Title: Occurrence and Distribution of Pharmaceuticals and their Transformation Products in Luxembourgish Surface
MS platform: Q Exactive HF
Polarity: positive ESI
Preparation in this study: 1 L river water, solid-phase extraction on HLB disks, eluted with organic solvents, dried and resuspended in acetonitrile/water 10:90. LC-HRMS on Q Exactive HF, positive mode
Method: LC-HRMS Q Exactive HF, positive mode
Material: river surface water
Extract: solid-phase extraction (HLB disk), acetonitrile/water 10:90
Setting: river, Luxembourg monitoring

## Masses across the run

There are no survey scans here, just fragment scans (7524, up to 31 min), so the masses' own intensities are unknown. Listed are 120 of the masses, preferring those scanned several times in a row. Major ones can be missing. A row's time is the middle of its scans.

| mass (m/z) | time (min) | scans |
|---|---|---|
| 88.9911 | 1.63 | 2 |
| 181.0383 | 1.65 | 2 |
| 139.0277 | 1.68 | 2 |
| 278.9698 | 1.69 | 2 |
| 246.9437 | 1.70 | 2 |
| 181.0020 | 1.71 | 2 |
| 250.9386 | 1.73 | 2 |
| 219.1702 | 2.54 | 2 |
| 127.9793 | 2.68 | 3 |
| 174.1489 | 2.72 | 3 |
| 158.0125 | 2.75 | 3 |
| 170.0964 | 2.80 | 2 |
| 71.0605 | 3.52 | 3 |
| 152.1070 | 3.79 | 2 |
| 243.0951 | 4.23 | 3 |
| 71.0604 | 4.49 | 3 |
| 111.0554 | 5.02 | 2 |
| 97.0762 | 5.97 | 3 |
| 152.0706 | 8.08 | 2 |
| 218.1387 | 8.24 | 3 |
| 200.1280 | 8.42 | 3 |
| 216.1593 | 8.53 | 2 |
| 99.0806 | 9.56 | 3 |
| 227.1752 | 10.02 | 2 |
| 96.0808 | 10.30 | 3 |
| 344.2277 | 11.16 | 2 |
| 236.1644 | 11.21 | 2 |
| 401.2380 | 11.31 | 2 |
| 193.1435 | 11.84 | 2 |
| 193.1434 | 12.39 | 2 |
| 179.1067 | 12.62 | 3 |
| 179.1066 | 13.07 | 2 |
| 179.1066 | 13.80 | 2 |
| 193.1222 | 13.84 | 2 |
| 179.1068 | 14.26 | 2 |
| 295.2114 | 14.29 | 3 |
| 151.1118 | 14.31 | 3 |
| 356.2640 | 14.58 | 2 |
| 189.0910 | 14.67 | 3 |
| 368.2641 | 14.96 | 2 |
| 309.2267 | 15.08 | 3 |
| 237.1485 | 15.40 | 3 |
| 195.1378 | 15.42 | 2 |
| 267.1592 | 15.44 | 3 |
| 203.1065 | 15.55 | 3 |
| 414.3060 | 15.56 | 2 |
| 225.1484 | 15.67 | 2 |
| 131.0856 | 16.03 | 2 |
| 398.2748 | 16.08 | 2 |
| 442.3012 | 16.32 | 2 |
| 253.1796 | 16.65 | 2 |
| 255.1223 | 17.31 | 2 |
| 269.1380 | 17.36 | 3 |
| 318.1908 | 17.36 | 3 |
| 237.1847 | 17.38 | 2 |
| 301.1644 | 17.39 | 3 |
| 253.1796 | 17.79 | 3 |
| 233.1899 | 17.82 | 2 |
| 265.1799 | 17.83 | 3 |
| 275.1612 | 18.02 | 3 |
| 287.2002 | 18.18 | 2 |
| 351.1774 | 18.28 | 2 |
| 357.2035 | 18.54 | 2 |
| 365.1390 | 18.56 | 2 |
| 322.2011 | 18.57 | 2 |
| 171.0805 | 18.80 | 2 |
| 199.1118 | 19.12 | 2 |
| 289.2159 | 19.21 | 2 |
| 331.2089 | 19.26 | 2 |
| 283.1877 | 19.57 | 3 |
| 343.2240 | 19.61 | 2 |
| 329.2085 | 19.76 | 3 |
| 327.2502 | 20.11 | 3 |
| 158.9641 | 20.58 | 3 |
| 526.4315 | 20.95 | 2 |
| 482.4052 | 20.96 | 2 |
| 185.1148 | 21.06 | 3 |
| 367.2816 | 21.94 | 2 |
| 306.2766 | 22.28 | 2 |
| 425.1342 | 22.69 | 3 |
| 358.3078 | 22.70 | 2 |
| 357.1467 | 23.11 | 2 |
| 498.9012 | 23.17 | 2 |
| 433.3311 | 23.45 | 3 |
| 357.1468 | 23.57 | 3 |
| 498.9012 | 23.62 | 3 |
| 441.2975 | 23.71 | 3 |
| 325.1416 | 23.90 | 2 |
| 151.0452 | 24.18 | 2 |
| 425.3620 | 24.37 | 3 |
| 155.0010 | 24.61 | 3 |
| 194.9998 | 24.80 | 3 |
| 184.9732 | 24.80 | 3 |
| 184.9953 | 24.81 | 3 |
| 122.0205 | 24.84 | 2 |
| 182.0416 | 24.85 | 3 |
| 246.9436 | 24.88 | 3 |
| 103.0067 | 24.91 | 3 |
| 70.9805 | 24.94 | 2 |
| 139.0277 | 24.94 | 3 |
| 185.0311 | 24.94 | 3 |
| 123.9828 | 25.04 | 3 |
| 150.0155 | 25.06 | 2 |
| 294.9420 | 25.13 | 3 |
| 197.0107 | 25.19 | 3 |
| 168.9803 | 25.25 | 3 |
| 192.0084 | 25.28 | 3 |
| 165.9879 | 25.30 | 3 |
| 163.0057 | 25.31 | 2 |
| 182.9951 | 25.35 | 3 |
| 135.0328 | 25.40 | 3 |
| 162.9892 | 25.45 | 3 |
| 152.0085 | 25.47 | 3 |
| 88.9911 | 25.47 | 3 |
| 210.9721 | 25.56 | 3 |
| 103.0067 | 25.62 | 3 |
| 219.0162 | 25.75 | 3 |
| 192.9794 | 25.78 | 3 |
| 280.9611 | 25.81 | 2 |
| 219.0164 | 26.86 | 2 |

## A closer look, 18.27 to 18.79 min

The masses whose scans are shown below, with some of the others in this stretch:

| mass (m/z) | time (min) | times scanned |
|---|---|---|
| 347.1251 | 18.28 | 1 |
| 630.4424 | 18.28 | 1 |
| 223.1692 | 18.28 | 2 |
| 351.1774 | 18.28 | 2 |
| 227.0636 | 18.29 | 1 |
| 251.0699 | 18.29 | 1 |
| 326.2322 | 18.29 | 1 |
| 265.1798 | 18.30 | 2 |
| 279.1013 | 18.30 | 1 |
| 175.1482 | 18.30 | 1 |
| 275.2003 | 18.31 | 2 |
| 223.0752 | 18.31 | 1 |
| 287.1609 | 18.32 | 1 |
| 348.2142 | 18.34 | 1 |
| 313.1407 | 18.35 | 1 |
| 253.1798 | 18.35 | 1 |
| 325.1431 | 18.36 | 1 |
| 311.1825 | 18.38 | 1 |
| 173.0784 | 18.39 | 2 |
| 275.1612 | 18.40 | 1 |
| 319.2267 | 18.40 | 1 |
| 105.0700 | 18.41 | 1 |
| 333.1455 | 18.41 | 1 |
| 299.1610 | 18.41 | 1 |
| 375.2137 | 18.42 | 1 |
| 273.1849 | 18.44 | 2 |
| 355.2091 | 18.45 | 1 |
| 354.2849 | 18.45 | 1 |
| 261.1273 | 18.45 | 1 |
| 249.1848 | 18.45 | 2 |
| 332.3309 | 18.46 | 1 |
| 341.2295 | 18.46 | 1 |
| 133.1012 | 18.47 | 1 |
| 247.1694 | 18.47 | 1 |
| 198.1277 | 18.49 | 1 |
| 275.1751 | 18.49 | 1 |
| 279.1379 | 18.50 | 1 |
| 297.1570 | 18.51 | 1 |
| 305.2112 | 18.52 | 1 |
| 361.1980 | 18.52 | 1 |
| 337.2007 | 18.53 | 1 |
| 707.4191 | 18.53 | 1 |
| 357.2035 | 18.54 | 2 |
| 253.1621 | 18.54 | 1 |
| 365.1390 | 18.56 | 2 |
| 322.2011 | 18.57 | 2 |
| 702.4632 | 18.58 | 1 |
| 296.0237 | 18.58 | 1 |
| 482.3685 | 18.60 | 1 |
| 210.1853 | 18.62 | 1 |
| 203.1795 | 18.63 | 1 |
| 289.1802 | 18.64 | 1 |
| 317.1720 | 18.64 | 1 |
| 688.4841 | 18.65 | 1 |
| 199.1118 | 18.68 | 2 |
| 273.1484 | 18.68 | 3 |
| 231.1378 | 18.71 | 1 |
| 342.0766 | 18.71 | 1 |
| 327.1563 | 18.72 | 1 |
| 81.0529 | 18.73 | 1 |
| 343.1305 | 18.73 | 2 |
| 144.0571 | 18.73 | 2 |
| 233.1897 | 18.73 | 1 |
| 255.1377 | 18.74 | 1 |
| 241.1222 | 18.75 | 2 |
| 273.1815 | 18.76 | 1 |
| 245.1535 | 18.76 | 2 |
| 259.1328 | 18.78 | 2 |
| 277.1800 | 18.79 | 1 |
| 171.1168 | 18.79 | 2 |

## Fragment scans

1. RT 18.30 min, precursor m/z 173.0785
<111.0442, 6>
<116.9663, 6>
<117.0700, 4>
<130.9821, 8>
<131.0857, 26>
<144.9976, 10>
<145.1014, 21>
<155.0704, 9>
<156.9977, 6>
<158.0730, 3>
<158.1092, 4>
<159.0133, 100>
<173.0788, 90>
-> Tentative composition C6H14NaO4+. Another ion of the same compound would help confirm this.

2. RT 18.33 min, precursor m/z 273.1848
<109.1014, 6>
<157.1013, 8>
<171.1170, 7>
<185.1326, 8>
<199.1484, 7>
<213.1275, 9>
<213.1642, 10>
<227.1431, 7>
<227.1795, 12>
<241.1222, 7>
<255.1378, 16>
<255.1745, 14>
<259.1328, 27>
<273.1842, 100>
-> Tentative composition C18H25O2+. (p = 0.85).
Fragment ions: 109.1014 C8H13+ (C10H12O2 lost); 157.1013 C12H13+ (C6H12O2 lost); 171.1170 C13H15+ (C5H10O2 lost); 185.1326 C14H17+ (C4H8O2 lost); 199.1484 C15H19+ (C3H6O2 lost); 213.1275 C15H17O+ (C3H8O lost); 213.1642 C16H21+ (C2H4O2 lost); 227.1431 C16H19O+ (C2H6O lost); 227.1795 C17H23+ (CH2O2 lost); 255.1745 C18H23O+ (H2O lost); 273.1842 C18H25O2+ precursor

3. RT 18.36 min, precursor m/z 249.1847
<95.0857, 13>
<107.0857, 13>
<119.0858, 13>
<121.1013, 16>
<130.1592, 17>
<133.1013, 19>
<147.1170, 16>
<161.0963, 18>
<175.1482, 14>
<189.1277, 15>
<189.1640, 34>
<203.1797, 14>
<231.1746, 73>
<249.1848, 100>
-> Ion formula C16H25O2+; adduct and structure open. (p = 1.00).
Fragment ions: 95.0857 C7H11+ (C9H14O2 lost); 107.0857 C8H11+ (C8H14O2 lost); 119.0858 C9H11+ (C7H14O2 lost); 121.1013 C9H13+ (C7H12O2 lost); 133.1013 C10H13+ (C6H12O2 lost); 147.1170 C11H15+ (C5H10O2 lost); 161.0963 C11H13O+ (C5H12O lost); 175.1482 C13H19+ (C3H6O2 lost); 189.1277 C13H17O+ (C3H8O lost); 189.1640 C14H21+ (C2H4O2 lost); 203.1797 C15H23+ (CH2O2 lost); 231.1746 C16H23O+ (H2O lost); 249.1848 C16H25O2+ precursor

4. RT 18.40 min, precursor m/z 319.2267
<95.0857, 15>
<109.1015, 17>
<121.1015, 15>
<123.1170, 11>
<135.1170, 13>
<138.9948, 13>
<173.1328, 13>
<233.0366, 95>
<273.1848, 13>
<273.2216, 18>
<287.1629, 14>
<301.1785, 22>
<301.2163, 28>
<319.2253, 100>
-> Neutral losses: H2O to 301.2163, CH2O2 to 273.2216, C2H6O to 273.1848. By mass alone: 173.1328 C13H17+, 135.1170 C10H15+, 123.1170 C9H15+, 121.1015 C9H13+, 109.1015 C8H13+, 95.0857 C7H11+.

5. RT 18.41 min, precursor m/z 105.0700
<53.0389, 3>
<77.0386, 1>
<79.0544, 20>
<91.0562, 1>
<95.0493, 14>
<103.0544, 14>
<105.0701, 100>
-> Ion formula C8H9+; adduct and structure open.

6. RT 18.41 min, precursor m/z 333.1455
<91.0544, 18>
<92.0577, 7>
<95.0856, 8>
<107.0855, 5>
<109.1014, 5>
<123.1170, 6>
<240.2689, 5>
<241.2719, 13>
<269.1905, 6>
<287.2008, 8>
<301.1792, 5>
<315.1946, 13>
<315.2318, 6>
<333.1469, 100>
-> Ion formula C20H22NaO3+; adduct and structure open. Another ion of the same compound would help confirm this. (p = 0.96).
Fragment ions: 91.0544 C7H7+; 95.0856 C7H11+; 107.0855 C8H11+; 109.1014 C8H13+; 123.1170 C9H15+; 333.1469 C20H22NaO3+ precursor

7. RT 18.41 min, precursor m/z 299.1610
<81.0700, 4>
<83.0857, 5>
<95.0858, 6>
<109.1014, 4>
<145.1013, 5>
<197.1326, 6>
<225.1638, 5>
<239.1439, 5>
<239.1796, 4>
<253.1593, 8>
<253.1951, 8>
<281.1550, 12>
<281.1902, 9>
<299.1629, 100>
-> Likely formula C17H24O3 ([M+Na]+, ion C17H24NaO3+). Another ion of the same compound would help confirm this. (p = 0.73).
Fragment ions: 81.0700 C6H9+; 83.0857 C6H11+; 95.0858 C7H11+; 109.1014 C8H13+ (C9H11NaO3 lost); 145.1013 C11H13+ (C6H11NaO3 lost); 197.1326 C15H17+; 225.1638 C17H21+; 239.1439 C17H19O+; 299.1629 C17H24NaO3+ precursor

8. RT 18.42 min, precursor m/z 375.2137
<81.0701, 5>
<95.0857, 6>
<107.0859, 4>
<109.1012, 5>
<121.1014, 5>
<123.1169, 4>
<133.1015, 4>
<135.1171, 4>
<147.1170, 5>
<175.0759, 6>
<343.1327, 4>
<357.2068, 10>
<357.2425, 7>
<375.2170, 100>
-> Tentative composition C20H32NaO5+. (p = 0.86).
Structure candidates for C20H32O5 [M+Na]+, most likely first: Thromboxane A2, CCCCCC(O)C=CC1OC2CC(O2)C1CC=CCCCC(=O)O (0.10); something else (0.90)
Fragment ions: 81.0701 C6H9+; 95.0857 C7H11+; 107.0859 C8H11+; 109.1012 C8H13+; 121.1014 C9H13+; 123.1169 C9H15+; 133.1015 C10H13+; 135.1171 C10H15+; 147.1170 C11H15+; 175.0759 C11H11O2+; 375.2170 C20H32NaO5+ precursor

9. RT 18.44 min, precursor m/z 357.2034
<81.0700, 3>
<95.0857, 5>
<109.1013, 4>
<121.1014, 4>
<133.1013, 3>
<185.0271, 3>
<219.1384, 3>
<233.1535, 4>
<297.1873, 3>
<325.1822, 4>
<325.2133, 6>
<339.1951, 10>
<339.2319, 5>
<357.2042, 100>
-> Likely formula C20H30O4 ([M+Na]+, ion C20H30NaO4+). (p = 0.98).
Fragment ions: 81.0700 C6H9+; 95.0857 C7H11+; 109.1013 C8H13+; 121.1014 C9H13+; 133.1013 C10H13+; 219.1384 C14H19O2+ (C6H11NaO2 lost); 233.1535 C15H21O2+ (C5H9NaO2 lost); 339.1951 C20H28NaO3+ (H2O lost); 357.2042 C20H30NaO4+ precursor

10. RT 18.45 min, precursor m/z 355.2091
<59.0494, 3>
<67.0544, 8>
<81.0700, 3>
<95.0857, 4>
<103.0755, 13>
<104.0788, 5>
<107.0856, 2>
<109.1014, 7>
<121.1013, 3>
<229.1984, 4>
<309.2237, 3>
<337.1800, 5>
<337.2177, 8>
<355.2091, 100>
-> By mass alone: 121.1013 C9H13+, 109.1014 C8H13+, 107.0856 C8H11+, 103.0755 C5H11O2+, 95.0857 C7H11+, 81.0700 C6H9+, 67.0544 C5H7+, 59.0494 C3H7O+.

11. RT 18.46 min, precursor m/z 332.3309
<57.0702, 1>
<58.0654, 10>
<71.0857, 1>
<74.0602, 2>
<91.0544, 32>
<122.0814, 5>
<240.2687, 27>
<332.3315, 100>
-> Likely Benzyl-dimethyl-tetradecylammonium, CCCCCCCCCCCCCC[N+](C)(C)Cc1ccccc1 or a close isomer (C23H42N, [M]+). (p = 0.83). Likely class: Benzene and substituted derivatives.
Fragment ions: 58.0654 C3H8N+; 91.0544 C7H7+; 240.2687 C16H34N+ (C7H8 lost); 332.3315 C23H42N+ precursor

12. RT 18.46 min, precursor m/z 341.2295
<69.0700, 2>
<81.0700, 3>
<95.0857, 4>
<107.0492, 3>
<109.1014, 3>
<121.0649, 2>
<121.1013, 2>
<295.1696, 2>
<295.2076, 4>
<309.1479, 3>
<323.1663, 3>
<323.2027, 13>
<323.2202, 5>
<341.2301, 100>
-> Neutral losses: H2O to 323.2202. By mass alone: 121.1013 C9H13+, 121.0649 C8H9O+, 109.1014 C8H13+, 95.0857 C7H11+, 81.0700 C6H9+, 69.0700 C5H9+.

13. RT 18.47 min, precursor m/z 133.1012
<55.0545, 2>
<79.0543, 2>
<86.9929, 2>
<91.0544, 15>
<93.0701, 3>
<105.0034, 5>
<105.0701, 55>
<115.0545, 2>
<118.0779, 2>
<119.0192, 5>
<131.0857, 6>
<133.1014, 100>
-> Ion formula C10H13+; adduct and structure open. (p = 1.00).
Fragment ions: 91.0544 C7H7+ (C3H6 lost); 93.0701 C7H9+ (C3H4 lost); 105.0701 C8H9+ (C2H4 lost); 133.1014 C10H13+ precursor

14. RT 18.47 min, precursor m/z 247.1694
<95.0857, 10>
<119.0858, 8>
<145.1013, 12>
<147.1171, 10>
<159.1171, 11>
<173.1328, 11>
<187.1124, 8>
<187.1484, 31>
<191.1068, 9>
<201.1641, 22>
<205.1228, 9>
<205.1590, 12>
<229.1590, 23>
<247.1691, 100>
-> Ion formula C16H23O2+; adduct and structure open. (p = 0.99).
Fragment ions: 95.0857 C7H11+ (C9H12O2 lost); 119.0858 C9H11+ (C7H12O2 lost); 145.1013 C11H13+ (C5H10O2 lost); 147.1171 C11H15+ (C5H8O2 lost); 159.1171 C12H15+ (C4H8O2 lost); 173.1328 C13H17+ (C3H6O2 lost); 187.1124 C13H15O+ (C3H8O lost); 187.1484 C14H19+ (C2H4O2 lost); 191.1068 C12H15O2+ (C4H8 lost); 201.1641 C15H21+ (CH2O2 lost); 205.1228 C13H17O2+ (C3H6 lost); 205.1590 C14H21O+ (C2H2O lost); 229.1590 C16H21O+ (H2O lost); 247.1691 C16H23O2+ precursor

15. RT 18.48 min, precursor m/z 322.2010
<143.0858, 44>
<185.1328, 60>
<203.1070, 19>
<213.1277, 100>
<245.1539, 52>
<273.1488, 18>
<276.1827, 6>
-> Likely formula C18H24O4 ([M+NH4]+, ion C18H28NO4+). (p = 0.99).
Fragment ions: 143.0858 C11H11+ (C7H17NO4 lost); 185.1328 C14H17+ (C4H11NO4 lost); 203.1070 C13H15O2+ (C5H13NO2 lost); 213.1277 C15H17O+; 245.1539 C16H21O2+ (C2H7NO2 lost); 273.1488 C17H21O3+

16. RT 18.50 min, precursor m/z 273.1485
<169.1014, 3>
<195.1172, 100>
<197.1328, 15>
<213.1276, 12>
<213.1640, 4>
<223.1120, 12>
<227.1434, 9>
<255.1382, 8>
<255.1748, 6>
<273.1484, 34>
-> Ion formula C17H21O3+; adduct and structure open. (p = 1.00).
Fragment ions: 195.1172 C15H15+ (C2H6O3 lost); 197.1328 C15H17+ (C2H4O3 lost); 213.1276 C15H17O+ (C2H4O2 lost); 223.1120 C16H15O+; 227.1434 C16H19O+ (CH2O2 lost); 255.1382 C17H19O2+ (H2O lost); 273.1484 C17H21O3+ precursor

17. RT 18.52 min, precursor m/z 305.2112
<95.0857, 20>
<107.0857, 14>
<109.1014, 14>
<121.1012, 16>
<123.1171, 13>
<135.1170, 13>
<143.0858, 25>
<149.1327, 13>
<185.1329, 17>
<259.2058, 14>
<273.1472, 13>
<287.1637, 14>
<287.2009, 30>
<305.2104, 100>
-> Ion formula C19H29O3+; adduct and structure open. (p = 0.99).
Fragment ions: 95.0857 C7H11+; 107.0857 C8H11+ (C11H18O3 lost); 109.1014 C8H13+ (C11H16O3 lost); 121.1012 C9H13+ (C10H16O3 lost); 123.1171 C9H15+ (C10H14O3 lost); 135.1170 C10H15+ (C9H14O3 lost); 143.0858 C11H11+ (C8H18O3 lost); 149.1327 C11H17+ (C8H12O3 lost); 185.1329 C14H17+ (C5H12O3 lost); 259.2058 C18H27O+ (CH2O2 lost); 287.2009 C19H27O2+ (H2O lost); 305.2104 C19H29O3+ precursor

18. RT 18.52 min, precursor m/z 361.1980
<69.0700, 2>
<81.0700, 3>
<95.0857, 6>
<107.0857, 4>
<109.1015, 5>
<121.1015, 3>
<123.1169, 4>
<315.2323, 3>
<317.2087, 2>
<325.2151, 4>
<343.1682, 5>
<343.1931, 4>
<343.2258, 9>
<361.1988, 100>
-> Tentative composition C19H30NaO5+. (p = 0.57).
Fragment ions: 69.0700 C5H9+; 81.0700 C6H9+; 95.0857 C7H11+; 107.0857 C8H11+; 109.1015 C8H13+; 121.1015 C9H13+; 123.1169 C9H15+; 317.2087 C18H30NaO3+ (CO2 lost); 361.1988 C19H30NaO5+ precursor

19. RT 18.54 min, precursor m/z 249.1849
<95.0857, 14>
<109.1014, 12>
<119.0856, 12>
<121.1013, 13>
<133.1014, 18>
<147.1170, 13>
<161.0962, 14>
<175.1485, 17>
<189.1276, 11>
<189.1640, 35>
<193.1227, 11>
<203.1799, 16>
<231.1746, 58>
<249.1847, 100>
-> Ion formula C16H25O2+; adduct and structure open. (p = 1.00).
Fragment ions: 95.0857 C7H11+ (C9H14O2 lost); 109.1014 C8H13+ (C8H12O2 lost); 119.0856 C9H11+ (C7H14O2 lost); 121.1013 C9H13+ (C7H12O2 lost); 133.1014 C10H13+ (C6H12O2 lost); 147.1170 C11H15+ (C5H10O2 lost); 161.0962 C11H13O+ (C5H12O lost); 175.1485 C13H19+ (C3H6O2 lost); 189.1276 C13H17O+ (C3H8O lost); 189.1640 C14H21+ (C2H4O2 lost); 193.1227 C12H17O2+ (C4H8 lost); 203.1799 C15H23+ (CH2O2 lost); 231.1746 C16H23O+ (H2O lost); 249.1847 C16H25O2+ precursor

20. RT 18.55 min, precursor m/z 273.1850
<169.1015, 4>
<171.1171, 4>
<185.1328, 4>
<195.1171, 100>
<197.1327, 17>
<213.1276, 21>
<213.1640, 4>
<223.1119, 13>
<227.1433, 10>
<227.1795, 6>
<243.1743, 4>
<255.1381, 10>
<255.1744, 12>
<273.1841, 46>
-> Ion formula C18H25O2+; adduct and structure open. (p = 1.00).
Fragment ions: 169.1015 C13H13+ (C5H12O2 lost); 185.1328 C14H17+ (C4H8O2 lost); 195.1171 C15H15+; 197.1327 C15H17+ (C3H8O2 lost); 213.1276 C15H17O+ (C3H8O lost); 227.1433 C16H19O+ (C2H6O lost); 227.1795 C17H23+ (CH2O2 lost); 243.1743 C17H23O+ (CH2O lost); 255.1744 C18H23O+ (H2O lost); 273.1841 C18H25O2+ precursor

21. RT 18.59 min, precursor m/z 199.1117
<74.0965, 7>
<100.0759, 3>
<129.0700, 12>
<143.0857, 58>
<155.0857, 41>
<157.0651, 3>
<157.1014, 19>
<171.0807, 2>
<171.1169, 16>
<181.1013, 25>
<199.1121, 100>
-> Ion formula C14H15O+; adduct and structure open. (p = 1.00).
Fragment ions: 129.0700 C10H9+ (C4H6O lost); 143.0857 C11H11+ (C3H4O lost); 155.0857 C12H11+ (C2H4O lost); 157.0651 C11H9O+ (C3H6 lost); 157.1014 C12H13+ (C2H2O lost); 171.1169 C13H15+ (CO lost); 181.1013 C14H13+ (H2O lost); 199.1121 C14H15O+ precursor

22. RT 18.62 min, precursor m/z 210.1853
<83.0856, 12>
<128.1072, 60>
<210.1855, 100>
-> Ion formula C13H24NO+; adduct and structure open. (p = 1.00).
Structure candidates for C13H23NO [M+H]+, most likely first: N,N-dicyclohexylformamide, O=CN(C1CCCCC1)C1CCCCC1 (0.22); N-cyclohexylcyclohexanecarboxamide, O=C(NC1CCCCC1)C1CCCCC1 (0.05); something else (0.73)
Fragment ions: 83.0856 C6H11+ (C7H13NO lost); 128.1072 C7H14NO+ (C6H10 lost); 210.1855 C13H24NO+ precursor

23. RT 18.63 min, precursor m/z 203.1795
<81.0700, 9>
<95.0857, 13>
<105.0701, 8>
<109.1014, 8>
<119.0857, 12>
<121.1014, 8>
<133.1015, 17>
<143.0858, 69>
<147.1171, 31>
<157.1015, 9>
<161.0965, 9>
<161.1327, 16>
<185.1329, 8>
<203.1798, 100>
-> Ion formula C15H23+; adduct and structure open. (p = 1.00).
Fragment ions: 81.0700 C6H9+ (C9H14 lost); 95.0857 C7H11+ (C8H12 lost); 105.0701 C8H9+ (C7H14 lost); 109.1014 C8H13+ (C7H10 lost); 119.0857 C9H11+ (C6H12 lost); 121.1014 C9H13+ (C6H10 lost); 133.1015 C10H13+ (C5H10 lost); 147.1171 C11H15+ (C4H8 lost); 161.1327 C12H17+ (C3H6 lost); 203.1798 C15H23+ precursor

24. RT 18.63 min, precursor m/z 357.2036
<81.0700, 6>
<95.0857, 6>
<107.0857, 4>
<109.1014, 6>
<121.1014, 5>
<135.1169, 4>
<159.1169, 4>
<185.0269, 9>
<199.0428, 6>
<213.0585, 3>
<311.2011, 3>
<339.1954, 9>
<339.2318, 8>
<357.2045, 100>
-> Likely formula C20H30O4 ([M+Na]+, ion C20H30NaO4+). (p = 0.81).
Fragment ions: 81.0700 C6H9+; 95.0857 C7H11+; 107.0857 C8H11+; 109.1014 C8H13+; 121.1014 C9H13+; 135.1169 C10H15+; 159.1169 C12H15+ (C8H15NaO4 lost); 339.1954 C20H28NaO3+ (H2O lost); 357.2045 C20H30NaO4+ precursor

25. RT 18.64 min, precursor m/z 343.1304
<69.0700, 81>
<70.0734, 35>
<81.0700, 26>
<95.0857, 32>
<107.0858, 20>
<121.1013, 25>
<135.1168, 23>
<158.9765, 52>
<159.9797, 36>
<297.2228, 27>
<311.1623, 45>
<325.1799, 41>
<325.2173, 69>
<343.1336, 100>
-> Likely formula C18H24O4 ([M+K]+, ion C18H24KO4+). Another ion of the same compound would help confirm this. (p = 0.82).
Fragment ions: 69.0700 C5H9+; 81.0700 C6H9+; 95.0857 C7H11+; 107.0858 C8H11+; 121.1013 C9H13+; 135.1168 C10H15+; 343.1336 C18H24KO4+ precursor

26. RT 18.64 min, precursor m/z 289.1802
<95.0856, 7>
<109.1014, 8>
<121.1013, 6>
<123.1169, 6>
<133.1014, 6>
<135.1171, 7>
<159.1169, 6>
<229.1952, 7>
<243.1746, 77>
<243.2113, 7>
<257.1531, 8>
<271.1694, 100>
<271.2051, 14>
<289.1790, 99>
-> Likely formula C18H24O3 ([M+H]+, ion C18H25O3+). (p = 0.88).
Fragment ions: 95.0856 C7H11+ (C11H14O3 lost); 109.1014 C8H13+ (C10H12O3 lost); 121.1013 C9H13+ (C9H12O3 lost); 123.1169 C9H15+ (C9H10O3 lost); 133.1014 C10H13+ (C8H12O3 lost); 135.1171 C10H15+ (C8H10O3 lost); 159.1169 C12H15+ (C6H10O3 lost); 243.1746 C17H23O+ (CH2O2 lost); 257.1531 C17H21O2+ (CH4O lost); 271.1694 C18H23O2+ (H2O lost); 289.1790 C18H25O3+ precursor

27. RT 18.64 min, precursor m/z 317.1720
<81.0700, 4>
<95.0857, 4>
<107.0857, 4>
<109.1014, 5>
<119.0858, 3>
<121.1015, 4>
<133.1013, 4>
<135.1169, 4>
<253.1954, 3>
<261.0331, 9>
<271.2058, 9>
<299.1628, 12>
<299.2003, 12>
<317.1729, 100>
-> Tentative composition C17H26NaO4+. (p = 0.59).
Fragment ions: 81.0700 C6H9+; 95.0857 C7H11+; 107.0857 C8H11+; 109.1014 C8H13+; 119.0858 C9H11+ (C8H15NaO4 lost); 121.1015 C9H13+ (C8H13NaO4 lost); 133.1013 C10H13+ (C7H13NaO4 lost); 135.1169 C10H15+ (C7H11NaO4 lost); 299.1628 C17H24NaO3+ (H2O lost); 317.1729 C17H26NaO4+ precursor

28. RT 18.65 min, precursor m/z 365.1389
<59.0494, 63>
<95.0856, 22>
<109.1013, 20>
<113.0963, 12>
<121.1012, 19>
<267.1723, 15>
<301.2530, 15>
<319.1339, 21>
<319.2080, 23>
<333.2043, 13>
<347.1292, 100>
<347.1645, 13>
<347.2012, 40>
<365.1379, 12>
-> Neutral losses: H2O to 347.1292, CH2O2 to 319.1339. By mass alone: 121.1012 C9H13+, 113.0963 C7H13O+, 109.1013 C8H13+, 95.0856 C7H11+, 59.0494 C3H7O+.

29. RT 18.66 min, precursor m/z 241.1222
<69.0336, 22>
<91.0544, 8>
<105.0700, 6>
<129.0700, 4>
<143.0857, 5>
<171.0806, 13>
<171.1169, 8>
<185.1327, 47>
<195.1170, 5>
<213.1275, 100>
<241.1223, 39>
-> Ion formula C16H17O2+; adduct and structure open. (p = 1.00).
Fragment ions: 69.0336 C4H5O+ (C12H12O lost); 91.0544 C7H7+ (C9H10O2 lost); 105.0700 C8H9+ (C8H8O2 lost); 129.0700 C10H9+ (C6H8O2 lost); 143.0857 C11H11+ (C5H6O2 lost); 171.0806 C12H11O+ (C4H6O lost); 171.1169 C13H15+ (C3H2O2 lost); 185.1327 C14H17+ (C2O2 lost); 195.1170 C15H15+ (CH2O2 lost); 213.1275 C15H17O+ (CO lost); 241.1223 C16H17O2+ precursor

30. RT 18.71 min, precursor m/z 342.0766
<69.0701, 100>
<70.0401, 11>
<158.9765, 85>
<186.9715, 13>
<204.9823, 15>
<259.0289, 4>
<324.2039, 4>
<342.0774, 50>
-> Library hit: Propiconazole; C15H17Cl2N3O2; [M+H]+; CCCC1COC(Cn2cncn2)(c2ccc(Cl)cc2Cl)O1. Compound class: Benzenoids > Benzene and substituted derivatives.
Fragment ions: 69.0701 C5H9+; 158.9765 C7H5Cl2+ (C8H13N3O2 lost); 186.9715 C8H5Cl2O+ (C7H13N3O lost); 204.9823 C8H7Cl2O2+ (C7H11N3 lost); 342.0774 C15H18Cl2N3O2+ precursor

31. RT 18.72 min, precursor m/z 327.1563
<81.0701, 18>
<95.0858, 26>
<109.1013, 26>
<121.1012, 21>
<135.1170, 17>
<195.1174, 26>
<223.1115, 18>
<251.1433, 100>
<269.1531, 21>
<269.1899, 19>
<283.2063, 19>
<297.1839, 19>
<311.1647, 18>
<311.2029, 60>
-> Likely formula C18H24O4 ([M+Na]+, ion C18H24NaO4+). This scan alone may not settle the call. (p = 0.73).
Structure candidates for C18H24O4 [M+Na]+, most likely first: Estetrol, CC12CCC3c4ccc(O)cc4CCC3C1C(O)C(O)C2O (0.12); something else (0.88)
Fragment ions: 81.0701 C6H9+; 95.0858 C7H11+; 109.1013 C8H13+; 121.1012 C9H13+; 135.1170 C10H15+ (C8H9NaO4 lost); 195.1174 C15H15+; 223.1115 C16H15O+; 251.1433 C18H19O+; 269.1531 C18H21O2+

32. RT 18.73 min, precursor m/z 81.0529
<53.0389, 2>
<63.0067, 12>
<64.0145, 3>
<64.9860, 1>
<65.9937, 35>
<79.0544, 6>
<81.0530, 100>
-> Tentative composition C5H6N+. What was isolated is the M+1 isotope of that ion.

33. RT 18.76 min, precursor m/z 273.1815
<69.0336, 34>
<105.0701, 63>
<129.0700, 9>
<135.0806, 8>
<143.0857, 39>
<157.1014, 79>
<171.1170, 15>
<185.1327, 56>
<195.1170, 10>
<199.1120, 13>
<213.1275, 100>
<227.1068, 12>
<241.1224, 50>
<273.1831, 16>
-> By mass alone: 105.0701 C8H9+, 69.0336 C4H5O+.

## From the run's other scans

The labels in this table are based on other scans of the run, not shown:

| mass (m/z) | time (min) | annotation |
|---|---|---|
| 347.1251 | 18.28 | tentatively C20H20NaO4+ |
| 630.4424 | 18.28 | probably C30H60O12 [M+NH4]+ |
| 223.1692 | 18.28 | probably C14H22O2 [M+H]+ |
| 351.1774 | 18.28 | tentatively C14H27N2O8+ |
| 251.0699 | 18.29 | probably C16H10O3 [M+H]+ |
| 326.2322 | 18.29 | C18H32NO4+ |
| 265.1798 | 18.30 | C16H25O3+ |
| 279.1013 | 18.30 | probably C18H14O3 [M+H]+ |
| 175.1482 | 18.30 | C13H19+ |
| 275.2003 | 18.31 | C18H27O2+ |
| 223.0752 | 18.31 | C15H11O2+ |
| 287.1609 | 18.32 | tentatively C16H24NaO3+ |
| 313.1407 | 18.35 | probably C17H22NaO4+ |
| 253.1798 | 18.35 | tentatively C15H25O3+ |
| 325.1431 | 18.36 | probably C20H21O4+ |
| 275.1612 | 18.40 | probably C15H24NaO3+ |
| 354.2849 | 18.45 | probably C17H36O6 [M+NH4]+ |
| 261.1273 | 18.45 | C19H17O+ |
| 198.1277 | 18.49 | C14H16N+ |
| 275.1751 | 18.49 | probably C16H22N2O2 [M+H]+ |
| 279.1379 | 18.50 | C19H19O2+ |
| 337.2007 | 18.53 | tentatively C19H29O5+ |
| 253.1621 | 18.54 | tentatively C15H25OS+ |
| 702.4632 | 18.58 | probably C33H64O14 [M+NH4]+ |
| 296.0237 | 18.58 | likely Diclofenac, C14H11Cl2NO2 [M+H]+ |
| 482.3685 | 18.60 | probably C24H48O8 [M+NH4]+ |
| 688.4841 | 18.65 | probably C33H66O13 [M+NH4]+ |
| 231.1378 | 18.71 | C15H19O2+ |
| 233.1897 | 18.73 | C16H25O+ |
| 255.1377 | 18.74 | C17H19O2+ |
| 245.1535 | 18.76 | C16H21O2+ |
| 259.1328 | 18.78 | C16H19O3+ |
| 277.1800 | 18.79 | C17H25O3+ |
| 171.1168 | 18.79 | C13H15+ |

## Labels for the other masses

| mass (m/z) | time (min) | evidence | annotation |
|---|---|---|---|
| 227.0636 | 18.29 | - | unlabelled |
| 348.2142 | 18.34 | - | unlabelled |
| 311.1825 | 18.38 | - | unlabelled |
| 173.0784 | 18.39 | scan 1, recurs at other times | tentatively C6H14NaO4+ (perhaps background, or a peak's tail) |
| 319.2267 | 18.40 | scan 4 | unlabelled |
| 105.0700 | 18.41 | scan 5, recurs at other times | probably C8H9+ (perhaps background, or a peak's tail) |
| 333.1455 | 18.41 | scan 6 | probably C20H22NaO3+ |
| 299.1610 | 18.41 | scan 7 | probably C17H24O3 [M+Na]+ |
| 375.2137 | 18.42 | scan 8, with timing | tentatively C20H32NaO5+, though it may just be [M+K]+ of the molecule that gives 354.2849 (C17H36O6) |
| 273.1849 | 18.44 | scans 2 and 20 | tentatively C18H25O2+ |
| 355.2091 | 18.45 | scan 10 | unlabelled |
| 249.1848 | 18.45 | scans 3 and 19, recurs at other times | C16H25O2+ (perhaps background, or a peak's tail) |
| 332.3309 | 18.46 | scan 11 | likely Benzyl-dimethyl-tetradecylammonium or an isomer, C23H42N [M]+, usually a lab contaminant |
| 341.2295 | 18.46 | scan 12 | unlabelled |
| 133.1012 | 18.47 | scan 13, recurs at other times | C10H13+ (perhaps background, or a peak's tail) |
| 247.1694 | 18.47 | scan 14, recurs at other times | C16H23O2+ (perhaps background, or a peak's tail) |
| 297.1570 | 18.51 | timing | probably [M+Na]+ of the molecule that gives 275.1751 (C16H22N2O2) |
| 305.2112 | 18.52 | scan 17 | C19H29O3+ |
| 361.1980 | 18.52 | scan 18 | tentatively C19H30NaO5+ |
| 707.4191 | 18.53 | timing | probably [M+Na]+ of the molecule that gives 702.4632 (C33H64O14) |
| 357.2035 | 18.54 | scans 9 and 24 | probably C20H30O4 [M+Na]+ |
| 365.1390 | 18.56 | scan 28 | unlabelled |
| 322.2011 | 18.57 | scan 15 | probably C18H24O4 [M+NH4]+ |
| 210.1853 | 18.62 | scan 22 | C13H24NO+ |
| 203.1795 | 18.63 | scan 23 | C15H23+ |
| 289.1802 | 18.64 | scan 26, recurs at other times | probably C18H24O3 [M+H]+ (perhaps background, or a peak's tail) |
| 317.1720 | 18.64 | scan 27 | tentatively C17H26NaO4+ |
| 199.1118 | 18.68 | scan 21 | C14H15O+ |
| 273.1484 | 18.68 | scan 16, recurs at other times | C17H21O3+ (perhaps background, or a peak's tail) |
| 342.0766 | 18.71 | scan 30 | putatively Propiconazole, C15H17Cl2N3O2 [M+H]+ |
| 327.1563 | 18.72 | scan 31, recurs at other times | probably C18H24O4 [M+Na]+ (perhaps background, or a peak's tail) |
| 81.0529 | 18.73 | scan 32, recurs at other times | perhaps an isotope peak of C5H6N+ (perhaps background, or a peak's tail) |
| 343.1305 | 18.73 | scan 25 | probably C18H24O4 [M+K]+ |
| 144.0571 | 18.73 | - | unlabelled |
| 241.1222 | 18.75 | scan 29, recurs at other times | C16H17O2+ (perhaps background, or a peak's tail) |
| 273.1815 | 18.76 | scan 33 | unlabelled |

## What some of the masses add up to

- At 18.49 min, 2 masses probably come from one molecule, C16H22N2O2: 275.1751 [M+H]+ and 297.1570 [M+Na]+.
- At 18.58 min, 2 masses probably come from one molecule, C33H64O14: 702.4632 [M+NH4]+ and 707.4191 [M+Na]+.